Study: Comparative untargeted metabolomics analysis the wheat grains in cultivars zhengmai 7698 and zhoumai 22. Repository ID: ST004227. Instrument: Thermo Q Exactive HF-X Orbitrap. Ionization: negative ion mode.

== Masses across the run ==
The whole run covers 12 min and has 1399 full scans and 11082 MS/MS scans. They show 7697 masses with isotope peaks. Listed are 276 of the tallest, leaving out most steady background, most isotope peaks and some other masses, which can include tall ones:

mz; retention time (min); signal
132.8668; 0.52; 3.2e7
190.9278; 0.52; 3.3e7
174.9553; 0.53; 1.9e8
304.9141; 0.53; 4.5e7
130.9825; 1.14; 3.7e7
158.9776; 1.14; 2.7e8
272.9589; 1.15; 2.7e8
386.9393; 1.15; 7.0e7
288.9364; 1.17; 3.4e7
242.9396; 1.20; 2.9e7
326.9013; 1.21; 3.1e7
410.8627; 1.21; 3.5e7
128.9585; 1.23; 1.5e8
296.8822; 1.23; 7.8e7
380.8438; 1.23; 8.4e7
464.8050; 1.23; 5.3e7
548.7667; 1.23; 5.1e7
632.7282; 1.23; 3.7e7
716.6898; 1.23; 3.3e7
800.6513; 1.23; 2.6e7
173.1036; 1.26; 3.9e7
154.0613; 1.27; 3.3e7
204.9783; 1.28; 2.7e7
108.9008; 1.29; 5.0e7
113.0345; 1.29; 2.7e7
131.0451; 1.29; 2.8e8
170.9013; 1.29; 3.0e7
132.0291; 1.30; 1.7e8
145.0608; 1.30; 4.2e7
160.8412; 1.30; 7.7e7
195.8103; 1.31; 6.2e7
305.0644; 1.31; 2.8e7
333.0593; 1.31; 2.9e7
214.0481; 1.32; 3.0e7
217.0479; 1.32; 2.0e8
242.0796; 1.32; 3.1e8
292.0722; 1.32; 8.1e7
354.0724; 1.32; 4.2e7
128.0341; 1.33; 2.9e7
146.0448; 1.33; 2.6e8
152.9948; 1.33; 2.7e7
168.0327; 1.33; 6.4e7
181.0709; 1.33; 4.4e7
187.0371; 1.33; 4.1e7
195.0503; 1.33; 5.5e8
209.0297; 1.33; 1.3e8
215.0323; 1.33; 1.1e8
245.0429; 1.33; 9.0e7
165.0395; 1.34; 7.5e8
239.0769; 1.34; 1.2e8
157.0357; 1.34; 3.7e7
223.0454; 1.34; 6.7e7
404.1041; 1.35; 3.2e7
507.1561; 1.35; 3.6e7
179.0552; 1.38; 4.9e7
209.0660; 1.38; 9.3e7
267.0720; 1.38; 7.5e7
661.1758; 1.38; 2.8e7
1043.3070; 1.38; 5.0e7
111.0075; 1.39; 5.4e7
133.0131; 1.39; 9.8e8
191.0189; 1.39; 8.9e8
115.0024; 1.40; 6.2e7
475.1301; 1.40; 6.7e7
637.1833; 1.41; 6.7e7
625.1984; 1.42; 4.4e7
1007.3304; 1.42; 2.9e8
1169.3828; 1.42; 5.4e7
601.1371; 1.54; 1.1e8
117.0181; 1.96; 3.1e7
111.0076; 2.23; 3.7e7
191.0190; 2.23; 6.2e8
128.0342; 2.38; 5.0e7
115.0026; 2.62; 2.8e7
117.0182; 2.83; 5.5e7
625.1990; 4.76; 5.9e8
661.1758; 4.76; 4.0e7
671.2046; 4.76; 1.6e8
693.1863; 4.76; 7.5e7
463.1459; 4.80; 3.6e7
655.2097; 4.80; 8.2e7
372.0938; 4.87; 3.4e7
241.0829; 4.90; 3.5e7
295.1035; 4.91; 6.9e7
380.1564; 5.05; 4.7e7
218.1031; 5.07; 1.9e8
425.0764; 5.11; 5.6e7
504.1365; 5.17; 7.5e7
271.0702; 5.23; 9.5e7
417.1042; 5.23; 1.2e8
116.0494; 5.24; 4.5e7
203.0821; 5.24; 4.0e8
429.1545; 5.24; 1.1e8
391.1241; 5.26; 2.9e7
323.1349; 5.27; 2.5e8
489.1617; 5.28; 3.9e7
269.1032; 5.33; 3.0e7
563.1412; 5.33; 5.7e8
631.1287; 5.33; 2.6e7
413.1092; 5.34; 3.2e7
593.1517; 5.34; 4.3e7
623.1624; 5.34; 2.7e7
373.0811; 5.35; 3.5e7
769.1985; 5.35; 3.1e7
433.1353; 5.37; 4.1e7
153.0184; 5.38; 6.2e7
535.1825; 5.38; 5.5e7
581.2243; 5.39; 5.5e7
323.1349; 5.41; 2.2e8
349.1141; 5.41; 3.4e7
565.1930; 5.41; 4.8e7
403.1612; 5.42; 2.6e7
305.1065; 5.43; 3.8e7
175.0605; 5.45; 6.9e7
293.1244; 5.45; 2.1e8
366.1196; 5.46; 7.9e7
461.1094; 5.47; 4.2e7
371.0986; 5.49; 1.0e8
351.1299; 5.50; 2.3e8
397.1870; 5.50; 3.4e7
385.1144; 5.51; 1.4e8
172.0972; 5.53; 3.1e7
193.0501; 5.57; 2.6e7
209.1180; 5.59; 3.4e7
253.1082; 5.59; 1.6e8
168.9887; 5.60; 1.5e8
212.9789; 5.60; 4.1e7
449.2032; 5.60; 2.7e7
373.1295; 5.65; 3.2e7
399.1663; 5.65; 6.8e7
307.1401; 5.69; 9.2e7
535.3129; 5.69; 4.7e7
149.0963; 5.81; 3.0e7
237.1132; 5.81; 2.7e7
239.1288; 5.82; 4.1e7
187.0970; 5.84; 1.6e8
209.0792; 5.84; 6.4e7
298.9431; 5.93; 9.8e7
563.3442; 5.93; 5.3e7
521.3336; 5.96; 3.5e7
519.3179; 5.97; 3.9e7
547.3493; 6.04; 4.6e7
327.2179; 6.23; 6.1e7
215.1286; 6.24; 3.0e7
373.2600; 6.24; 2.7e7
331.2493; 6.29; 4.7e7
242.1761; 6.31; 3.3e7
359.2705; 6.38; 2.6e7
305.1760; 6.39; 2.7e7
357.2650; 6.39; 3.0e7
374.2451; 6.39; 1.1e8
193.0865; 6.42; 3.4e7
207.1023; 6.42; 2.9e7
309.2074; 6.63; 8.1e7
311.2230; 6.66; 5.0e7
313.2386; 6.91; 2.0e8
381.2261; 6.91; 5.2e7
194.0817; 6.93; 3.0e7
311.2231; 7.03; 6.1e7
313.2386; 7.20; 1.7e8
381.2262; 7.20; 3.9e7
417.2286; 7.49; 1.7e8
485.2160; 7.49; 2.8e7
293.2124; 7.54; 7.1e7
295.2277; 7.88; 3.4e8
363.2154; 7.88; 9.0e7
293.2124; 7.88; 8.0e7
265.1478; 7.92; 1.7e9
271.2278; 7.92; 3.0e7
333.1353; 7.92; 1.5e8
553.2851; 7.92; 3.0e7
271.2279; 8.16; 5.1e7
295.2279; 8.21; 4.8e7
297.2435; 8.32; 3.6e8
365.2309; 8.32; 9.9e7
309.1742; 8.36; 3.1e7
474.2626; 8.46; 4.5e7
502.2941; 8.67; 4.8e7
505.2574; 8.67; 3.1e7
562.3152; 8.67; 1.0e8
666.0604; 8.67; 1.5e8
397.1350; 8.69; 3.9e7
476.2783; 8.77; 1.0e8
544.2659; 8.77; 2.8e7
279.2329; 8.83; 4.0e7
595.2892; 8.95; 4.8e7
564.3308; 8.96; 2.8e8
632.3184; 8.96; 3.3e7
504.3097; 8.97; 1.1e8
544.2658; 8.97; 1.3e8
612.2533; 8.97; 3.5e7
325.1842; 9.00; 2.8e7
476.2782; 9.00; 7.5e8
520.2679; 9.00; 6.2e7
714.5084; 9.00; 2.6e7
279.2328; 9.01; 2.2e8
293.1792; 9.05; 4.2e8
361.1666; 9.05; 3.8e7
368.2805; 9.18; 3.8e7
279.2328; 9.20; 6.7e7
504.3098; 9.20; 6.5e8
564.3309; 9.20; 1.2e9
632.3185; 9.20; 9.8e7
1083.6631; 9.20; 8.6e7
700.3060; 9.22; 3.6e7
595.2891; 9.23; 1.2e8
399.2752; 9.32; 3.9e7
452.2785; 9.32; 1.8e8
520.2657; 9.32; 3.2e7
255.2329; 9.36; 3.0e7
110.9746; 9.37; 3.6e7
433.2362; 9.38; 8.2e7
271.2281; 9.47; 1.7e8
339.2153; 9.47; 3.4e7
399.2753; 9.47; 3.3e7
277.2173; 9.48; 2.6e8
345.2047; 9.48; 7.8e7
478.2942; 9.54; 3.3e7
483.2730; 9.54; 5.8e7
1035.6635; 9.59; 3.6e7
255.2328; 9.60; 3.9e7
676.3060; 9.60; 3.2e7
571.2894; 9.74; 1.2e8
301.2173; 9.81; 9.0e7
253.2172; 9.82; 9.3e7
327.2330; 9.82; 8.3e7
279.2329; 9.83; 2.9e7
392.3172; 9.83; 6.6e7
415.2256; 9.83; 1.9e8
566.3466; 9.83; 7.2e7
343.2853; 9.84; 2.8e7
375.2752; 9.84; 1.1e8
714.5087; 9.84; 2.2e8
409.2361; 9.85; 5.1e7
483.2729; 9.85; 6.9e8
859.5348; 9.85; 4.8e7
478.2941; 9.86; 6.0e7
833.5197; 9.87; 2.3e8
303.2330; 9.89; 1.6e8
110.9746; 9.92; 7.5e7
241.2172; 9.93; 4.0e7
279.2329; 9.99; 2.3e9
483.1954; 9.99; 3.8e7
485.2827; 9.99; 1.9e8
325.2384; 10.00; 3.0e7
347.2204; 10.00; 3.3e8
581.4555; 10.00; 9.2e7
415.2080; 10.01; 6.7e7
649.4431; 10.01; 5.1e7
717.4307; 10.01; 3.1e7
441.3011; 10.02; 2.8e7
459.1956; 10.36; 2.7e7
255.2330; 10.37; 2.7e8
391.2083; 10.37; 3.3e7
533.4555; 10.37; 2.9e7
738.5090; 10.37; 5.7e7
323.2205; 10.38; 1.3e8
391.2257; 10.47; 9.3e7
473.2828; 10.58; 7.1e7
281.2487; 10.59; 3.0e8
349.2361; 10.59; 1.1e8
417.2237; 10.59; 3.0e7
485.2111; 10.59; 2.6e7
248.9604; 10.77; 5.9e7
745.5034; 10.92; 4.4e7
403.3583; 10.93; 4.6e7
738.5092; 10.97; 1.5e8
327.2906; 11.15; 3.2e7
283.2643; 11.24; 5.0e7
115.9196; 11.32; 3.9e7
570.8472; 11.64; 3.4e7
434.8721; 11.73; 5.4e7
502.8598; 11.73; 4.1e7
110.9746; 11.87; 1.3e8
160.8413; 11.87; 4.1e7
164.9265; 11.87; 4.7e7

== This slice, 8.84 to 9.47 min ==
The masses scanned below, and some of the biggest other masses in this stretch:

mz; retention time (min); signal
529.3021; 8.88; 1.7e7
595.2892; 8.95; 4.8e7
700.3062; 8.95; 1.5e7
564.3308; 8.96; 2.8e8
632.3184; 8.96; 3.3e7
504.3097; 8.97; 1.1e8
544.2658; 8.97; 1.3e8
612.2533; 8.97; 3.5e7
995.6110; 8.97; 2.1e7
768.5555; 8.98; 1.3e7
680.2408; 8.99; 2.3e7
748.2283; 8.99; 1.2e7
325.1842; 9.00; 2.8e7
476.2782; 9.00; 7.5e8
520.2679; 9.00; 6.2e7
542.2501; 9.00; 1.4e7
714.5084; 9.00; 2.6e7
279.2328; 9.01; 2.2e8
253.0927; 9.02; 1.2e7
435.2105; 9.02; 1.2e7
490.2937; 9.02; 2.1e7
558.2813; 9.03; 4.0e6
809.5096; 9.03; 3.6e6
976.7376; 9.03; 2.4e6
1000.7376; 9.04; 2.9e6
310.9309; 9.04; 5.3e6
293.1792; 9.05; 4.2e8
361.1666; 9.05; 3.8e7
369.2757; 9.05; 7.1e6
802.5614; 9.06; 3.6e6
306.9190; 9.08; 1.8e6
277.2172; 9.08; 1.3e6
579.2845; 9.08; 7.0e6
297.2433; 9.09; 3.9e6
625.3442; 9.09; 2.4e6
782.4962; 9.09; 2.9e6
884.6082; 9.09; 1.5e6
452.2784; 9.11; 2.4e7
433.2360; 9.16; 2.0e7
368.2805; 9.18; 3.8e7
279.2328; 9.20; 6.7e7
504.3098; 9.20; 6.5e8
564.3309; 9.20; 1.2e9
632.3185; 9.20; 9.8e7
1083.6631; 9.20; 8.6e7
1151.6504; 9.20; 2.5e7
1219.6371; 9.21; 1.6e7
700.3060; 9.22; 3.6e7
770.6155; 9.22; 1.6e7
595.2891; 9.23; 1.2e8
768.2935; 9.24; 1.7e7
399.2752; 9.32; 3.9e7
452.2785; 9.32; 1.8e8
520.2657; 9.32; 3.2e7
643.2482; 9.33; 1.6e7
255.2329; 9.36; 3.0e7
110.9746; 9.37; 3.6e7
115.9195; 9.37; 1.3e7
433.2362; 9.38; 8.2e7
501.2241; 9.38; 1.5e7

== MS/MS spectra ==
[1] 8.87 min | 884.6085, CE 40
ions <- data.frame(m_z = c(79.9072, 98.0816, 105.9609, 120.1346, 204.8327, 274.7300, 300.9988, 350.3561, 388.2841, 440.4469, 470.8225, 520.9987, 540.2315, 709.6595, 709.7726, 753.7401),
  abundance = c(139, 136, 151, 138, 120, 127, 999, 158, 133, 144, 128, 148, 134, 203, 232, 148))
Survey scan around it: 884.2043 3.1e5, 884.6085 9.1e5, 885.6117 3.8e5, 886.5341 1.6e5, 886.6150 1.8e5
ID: Ion formula probably C46H85F3NO11-. This ion alone may not settle the call.

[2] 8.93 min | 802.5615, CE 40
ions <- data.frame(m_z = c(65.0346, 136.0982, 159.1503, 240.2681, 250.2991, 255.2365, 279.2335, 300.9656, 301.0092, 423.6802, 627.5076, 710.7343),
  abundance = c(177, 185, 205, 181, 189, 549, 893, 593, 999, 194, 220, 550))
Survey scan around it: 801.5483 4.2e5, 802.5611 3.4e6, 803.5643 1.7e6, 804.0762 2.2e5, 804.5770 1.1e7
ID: Lipid PC 34:2 (C42H80NO8P, [M+HCOO]-); chains and positions are not fixed.

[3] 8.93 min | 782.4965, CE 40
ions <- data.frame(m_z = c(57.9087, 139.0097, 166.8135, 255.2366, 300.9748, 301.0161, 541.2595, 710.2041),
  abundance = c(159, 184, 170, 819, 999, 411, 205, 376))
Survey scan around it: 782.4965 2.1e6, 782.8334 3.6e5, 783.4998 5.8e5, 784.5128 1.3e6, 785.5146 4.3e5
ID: Ion formula probably C42H73NO10P-. This scan alone may not settle the call. Some main peaks are unassigned, so the spectrum may be mixed.

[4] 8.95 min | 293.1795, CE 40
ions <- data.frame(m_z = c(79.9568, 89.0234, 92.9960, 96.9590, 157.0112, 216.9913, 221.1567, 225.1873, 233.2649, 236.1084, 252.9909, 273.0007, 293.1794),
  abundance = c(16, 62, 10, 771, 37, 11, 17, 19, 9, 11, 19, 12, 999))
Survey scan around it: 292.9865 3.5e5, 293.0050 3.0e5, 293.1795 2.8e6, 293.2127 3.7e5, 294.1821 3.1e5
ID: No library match. Candidate ion formulas, none certain: C14H29O4S- 0.76. If right, neutral C14H30O4S, [M-H]-. Under C14H29O4S-: assigned ions: 96.9590 HO4S-, 89.0234 C3H5O3-.

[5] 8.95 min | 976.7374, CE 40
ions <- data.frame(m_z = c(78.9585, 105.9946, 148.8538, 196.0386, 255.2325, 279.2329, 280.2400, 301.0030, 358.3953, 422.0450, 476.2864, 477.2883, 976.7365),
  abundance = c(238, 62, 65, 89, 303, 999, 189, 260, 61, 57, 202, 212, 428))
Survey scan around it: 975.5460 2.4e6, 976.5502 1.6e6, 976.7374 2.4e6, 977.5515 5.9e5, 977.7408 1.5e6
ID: Ion formula probably C57H103NO9P-.

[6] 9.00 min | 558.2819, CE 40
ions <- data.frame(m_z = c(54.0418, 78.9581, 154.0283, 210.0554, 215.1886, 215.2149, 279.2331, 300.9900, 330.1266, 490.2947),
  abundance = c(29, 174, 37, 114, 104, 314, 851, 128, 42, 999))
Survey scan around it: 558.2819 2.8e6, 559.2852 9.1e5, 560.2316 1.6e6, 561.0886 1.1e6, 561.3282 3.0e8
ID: Ion formula probably C25H46NNaO9P-. This ion alone may not settle the call.

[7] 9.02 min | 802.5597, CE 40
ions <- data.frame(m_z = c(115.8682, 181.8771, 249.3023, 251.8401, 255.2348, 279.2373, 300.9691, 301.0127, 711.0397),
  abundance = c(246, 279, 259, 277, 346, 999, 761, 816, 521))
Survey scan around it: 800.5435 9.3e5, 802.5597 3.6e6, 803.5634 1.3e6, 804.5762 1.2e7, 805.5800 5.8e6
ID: The ion is C43H81NO10P-. This scan alone may not settle the call. Some main peaks are unassigned, so the spectrum may be mixed.

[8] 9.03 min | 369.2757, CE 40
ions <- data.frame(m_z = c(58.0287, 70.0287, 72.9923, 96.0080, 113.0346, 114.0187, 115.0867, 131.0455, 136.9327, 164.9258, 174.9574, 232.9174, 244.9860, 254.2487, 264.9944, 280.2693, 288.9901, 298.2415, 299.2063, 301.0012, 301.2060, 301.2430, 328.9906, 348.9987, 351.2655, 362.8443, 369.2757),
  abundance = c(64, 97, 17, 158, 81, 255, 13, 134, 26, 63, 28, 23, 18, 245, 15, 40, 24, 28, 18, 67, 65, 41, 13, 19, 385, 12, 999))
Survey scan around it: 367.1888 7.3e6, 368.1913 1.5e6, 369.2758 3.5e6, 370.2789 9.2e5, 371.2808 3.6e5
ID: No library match. No confident formula.

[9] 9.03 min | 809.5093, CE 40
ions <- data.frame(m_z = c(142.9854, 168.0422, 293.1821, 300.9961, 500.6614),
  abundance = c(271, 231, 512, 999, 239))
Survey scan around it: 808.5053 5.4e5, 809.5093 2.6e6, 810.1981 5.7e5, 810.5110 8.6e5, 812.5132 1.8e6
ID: Ion formula probably C41H76O13P-. The selected precursor is its M+2 isotope peak.

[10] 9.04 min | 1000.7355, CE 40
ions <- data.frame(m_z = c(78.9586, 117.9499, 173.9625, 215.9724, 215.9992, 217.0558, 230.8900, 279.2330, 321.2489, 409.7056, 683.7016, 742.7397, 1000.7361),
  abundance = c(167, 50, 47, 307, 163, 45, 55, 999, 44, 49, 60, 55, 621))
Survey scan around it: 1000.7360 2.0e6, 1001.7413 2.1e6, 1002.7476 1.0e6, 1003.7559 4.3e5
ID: Ion formula probably C59H103NO9P-. This scan alone may not settle the call.

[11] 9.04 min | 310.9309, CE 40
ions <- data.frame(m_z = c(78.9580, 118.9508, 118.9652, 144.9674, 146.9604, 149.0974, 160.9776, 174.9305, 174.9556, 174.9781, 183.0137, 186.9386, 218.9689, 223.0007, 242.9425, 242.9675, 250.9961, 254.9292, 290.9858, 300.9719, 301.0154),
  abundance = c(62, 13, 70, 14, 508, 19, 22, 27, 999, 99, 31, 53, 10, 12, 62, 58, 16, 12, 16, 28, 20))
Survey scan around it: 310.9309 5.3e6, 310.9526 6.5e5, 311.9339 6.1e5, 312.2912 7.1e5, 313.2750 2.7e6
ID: Likely inorganic or metal-containing ion.

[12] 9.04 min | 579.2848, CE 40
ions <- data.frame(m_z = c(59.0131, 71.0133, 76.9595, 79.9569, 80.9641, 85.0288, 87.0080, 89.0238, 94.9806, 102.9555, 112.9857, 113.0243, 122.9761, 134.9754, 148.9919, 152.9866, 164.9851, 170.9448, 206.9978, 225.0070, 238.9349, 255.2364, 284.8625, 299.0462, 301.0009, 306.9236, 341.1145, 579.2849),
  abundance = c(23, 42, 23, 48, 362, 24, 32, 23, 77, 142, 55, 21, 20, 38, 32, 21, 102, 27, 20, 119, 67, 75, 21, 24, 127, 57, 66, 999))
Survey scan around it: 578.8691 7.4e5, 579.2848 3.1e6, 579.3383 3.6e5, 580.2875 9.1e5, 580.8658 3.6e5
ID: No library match. No confident formula.

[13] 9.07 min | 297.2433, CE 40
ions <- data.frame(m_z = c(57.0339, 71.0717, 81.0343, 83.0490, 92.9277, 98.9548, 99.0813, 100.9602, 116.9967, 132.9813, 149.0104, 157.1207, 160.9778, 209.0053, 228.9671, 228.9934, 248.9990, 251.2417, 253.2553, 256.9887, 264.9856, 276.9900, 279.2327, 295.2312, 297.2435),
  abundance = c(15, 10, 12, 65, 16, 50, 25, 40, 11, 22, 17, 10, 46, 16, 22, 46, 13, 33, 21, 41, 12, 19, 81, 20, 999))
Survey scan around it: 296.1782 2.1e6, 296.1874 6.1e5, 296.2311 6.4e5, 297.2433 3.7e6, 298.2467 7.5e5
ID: The ion is C18H33O3-.

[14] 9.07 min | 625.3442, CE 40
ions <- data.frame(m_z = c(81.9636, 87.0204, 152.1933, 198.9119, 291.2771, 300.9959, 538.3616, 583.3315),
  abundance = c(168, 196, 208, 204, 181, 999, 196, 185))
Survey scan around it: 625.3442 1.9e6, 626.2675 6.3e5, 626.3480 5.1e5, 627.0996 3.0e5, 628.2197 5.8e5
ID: Ion formula probably C29H53O14-. This scan alone may not settle the call. Some main peaks are unassigned, so the spectrum may be mixed.

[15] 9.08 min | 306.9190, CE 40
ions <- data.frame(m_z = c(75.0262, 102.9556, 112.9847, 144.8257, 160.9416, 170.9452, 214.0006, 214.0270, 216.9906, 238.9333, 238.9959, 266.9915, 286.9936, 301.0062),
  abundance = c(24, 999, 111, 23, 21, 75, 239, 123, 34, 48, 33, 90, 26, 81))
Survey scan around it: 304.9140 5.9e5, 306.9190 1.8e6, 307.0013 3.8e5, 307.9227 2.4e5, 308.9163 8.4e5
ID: Likely inorganic or metal-containing ion.

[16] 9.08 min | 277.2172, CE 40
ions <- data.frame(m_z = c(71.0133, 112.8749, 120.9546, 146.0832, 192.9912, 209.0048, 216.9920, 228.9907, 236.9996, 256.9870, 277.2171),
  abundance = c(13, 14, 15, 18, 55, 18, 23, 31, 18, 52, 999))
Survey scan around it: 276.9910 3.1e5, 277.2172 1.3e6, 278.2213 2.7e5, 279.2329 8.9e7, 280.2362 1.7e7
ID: Ion formula probably C18H29O2-. Possibly formed in the source.

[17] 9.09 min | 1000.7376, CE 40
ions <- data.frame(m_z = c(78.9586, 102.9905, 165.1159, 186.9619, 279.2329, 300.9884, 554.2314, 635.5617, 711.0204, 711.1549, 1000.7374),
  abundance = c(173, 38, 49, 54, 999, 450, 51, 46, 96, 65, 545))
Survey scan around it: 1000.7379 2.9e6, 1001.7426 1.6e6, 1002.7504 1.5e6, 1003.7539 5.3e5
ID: Ion formula probably C59H103NO9P-.

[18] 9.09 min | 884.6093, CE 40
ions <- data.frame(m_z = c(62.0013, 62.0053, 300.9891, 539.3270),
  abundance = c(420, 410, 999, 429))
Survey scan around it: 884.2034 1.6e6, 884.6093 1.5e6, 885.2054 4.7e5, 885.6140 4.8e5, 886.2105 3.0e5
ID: Ion formula probably C46H85F3NO11-. This ion alone may not settle the call. The spectrum may be mixed.
Fragment ions:
  62.0053 CHFNO-

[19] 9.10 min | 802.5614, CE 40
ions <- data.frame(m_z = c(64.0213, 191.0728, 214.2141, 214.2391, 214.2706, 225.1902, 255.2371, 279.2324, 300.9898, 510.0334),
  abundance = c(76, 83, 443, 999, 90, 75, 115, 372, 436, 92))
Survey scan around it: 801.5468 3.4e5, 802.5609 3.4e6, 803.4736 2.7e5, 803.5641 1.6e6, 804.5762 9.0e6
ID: The ion is C43H81NO10P-. Some main peaks are unassigned, so the spectrum may be mixed.

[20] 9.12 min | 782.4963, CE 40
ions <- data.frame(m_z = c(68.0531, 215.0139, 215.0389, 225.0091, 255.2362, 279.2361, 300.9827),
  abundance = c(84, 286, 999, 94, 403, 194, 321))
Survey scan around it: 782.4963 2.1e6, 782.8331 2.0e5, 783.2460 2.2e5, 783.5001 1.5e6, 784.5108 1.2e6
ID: Ion formula probably C42H73NO10P-. This scan alone may not settle the call.

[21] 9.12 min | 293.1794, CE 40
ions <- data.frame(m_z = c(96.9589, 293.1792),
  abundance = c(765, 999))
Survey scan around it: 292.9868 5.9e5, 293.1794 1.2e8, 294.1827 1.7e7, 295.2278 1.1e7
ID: [M-H]- of C14H30O4S; a weak lead is Myristyl sulfate, CCCCCCCCCCCCCCOS(=O)(=O)O or something close to it. Class: Organic sulfuric acids and derivatives. This scan alone may not settle the call.
Fragment ions:
  96.9589 HO4S-
  293.1792 precursor

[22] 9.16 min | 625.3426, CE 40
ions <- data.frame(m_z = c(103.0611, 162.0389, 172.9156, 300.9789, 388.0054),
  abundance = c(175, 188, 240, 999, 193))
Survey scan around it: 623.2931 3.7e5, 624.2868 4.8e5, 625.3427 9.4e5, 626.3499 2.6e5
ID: Ion formula probably C29H53O14-. This scan alone may not settle the call. Some main peaks are unassigned, so the spectrum may be mixed.

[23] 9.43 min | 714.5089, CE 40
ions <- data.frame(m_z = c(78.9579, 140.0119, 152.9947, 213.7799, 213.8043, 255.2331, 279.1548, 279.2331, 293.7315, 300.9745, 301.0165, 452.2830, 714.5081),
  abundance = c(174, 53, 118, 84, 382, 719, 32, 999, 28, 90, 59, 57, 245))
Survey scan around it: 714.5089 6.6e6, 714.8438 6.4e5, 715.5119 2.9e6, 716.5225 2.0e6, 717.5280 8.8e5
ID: Fragments are those of a phosphatidylethanolamine. Mass fits PE 16:0_18:2, C39H74NO8P, as [M-H]-.
Fragment ions:
  78.9579 O3P-
  140.0119 C2H7NO4P-
  152.9947 C3H6O5P-
  714.5081 precursor

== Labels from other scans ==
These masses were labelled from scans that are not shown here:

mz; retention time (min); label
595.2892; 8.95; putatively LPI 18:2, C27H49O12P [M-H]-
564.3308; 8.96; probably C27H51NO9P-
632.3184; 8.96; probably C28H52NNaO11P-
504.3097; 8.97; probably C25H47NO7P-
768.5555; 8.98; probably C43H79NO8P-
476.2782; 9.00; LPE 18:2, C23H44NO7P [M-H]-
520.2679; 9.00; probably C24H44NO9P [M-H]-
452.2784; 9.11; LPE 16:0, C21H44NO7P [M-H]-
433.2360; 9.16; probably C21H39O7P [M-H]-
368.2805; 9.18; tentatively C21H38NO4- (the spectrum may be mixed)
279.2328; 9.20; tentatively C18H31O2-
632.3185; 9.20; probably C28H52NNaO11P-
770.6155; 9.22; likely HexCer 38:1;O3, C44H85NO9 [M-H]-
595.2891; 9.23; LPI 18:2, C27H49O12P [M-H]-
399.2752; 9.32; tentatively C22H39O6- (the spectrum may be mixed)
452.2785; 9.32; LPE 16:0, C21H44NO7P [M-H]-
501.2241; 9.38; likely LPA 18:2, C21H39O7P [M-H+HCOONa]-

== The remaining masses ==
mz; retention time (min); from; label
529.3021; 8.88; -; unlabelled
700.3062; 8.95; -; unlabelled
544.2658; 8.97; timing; probably [M-H+HCOONa]- of the molecule that gives 476.2782 (LPE 18:2)
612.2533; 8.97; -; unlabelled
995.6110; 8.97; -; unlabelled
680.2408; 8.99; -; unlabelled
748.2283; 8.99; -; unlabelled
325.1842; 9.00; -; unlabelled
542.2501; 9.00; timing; probably [M+Na-2H]- of the molecule that gives 520.2679 (C24H44NO9P)
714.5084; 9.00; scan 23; PE 16:0_18:2, C39H74NO8P [M-H]-
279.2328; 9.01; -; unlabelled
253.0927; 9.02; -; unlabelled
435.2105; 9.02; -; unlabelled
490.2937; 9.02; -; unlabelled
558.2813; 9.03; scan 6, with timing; probably [M-H+CH3COONa]- of the molecule that gives 476.2782 (LPE 18:2)
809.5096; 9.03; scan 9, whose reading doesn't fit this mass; unlabelled
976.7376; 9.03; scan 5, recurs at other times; tentatively C57H103NO9P- (perhaps background, or a peak's tail)
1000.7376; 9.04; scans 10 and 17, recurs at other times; tentatively C59H103NO9P- (perhaps background, or a peak's tail)
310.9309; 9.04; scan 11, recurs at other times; probably an inorganic or metal-containing ion (perhaps background, or a peak's tail)
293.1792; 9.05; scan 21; tentatively Myristyl sulfate or an isomer, C14H30O4S [M-H]-, usually a lab contaminant
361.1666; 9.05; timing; probably [M-H+HCOONa]- of the molecule that gives 293.1792 (tentatively Myristyl sulfate or an isomer), usually a lab contaminant
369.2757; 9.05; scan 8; unlabelled
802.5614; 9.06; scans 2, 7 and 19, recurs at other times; likely PC 34:2, C42H80NO8P [M+HCOO]- (perhaps background, or a peak's tail)
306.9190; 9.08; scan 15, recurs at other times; probably an inorganic or metal-containing ion (perhaps background, or a peak's tail)
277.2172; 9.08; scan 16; tentatively C18H29O2-
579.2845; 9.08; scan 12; unlabelled
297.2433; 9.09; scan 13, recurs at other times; probably C18H33O3- (perhaps background, or a peak's tail)
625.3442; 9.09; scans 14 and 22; tentatively C29H53O14- (the spectrum may be mixed)
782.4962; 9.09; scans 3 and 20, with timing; tentatively C42H73NO10P- (the spectrum may be mixed), though it may just be [M-H+HCOONa]- of the molecule that gives 714.5084 (PE 16:0_18:2)
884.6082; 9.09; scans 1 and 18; tentatively C46H85F3NO11-
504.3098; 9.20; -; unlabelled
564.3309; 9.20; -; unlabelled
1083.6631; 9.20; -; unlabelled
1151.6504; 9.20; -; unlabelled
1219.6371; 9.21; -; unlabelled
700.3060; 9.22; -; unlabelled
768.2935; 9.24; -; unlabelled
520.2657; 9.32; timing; probably [M-H+HCOONa]- of the molecule that gives 452.2785 (LPE 16:0)
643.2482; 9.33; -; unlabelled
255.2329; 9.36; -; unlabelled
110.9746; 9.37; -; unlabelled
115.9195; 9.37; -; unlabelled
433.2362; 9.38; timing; probably [M-H]- of the molecule that gives 501.2241 (likely LPA 18:2)

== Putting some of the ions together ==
- At 9.00 min, 3 masses probably come from one molecule, LPE 18:2 (C23H44NO7P): 476.2782 [M-H]-, 544.2658 [M-H+HCOONa]- and 558.2813 [M-H+CH3COONa]-.
- At 9.00 min, 2 masses probably come from one molecule, C24H44NO9P: 520.2679 [M-H]- and 542.2501 [M+Na-2H]-.
- At 9.05 min, 2 masses probably come from one molecule, tentatively Myristyl sulfate or an isomer (C14H30O4S), usually a lab contaminant: 293.1792 [M-H]- and 361.1666 [M-H+HCOONa]-.
- At 9.32 min, 2 masses probably come from one molecule, LPE 16:0 (C21H44NO7P): 452.2785 [M-H]- and 520.2657 [M-H+HCOONa]-.
- At 9.38 min, 2 masses probably come from one molecule, likely LPA 18:2 (C21H39O7P): 501.2241 [M-H+HCOONa]- and 433.2362 [M-H]-.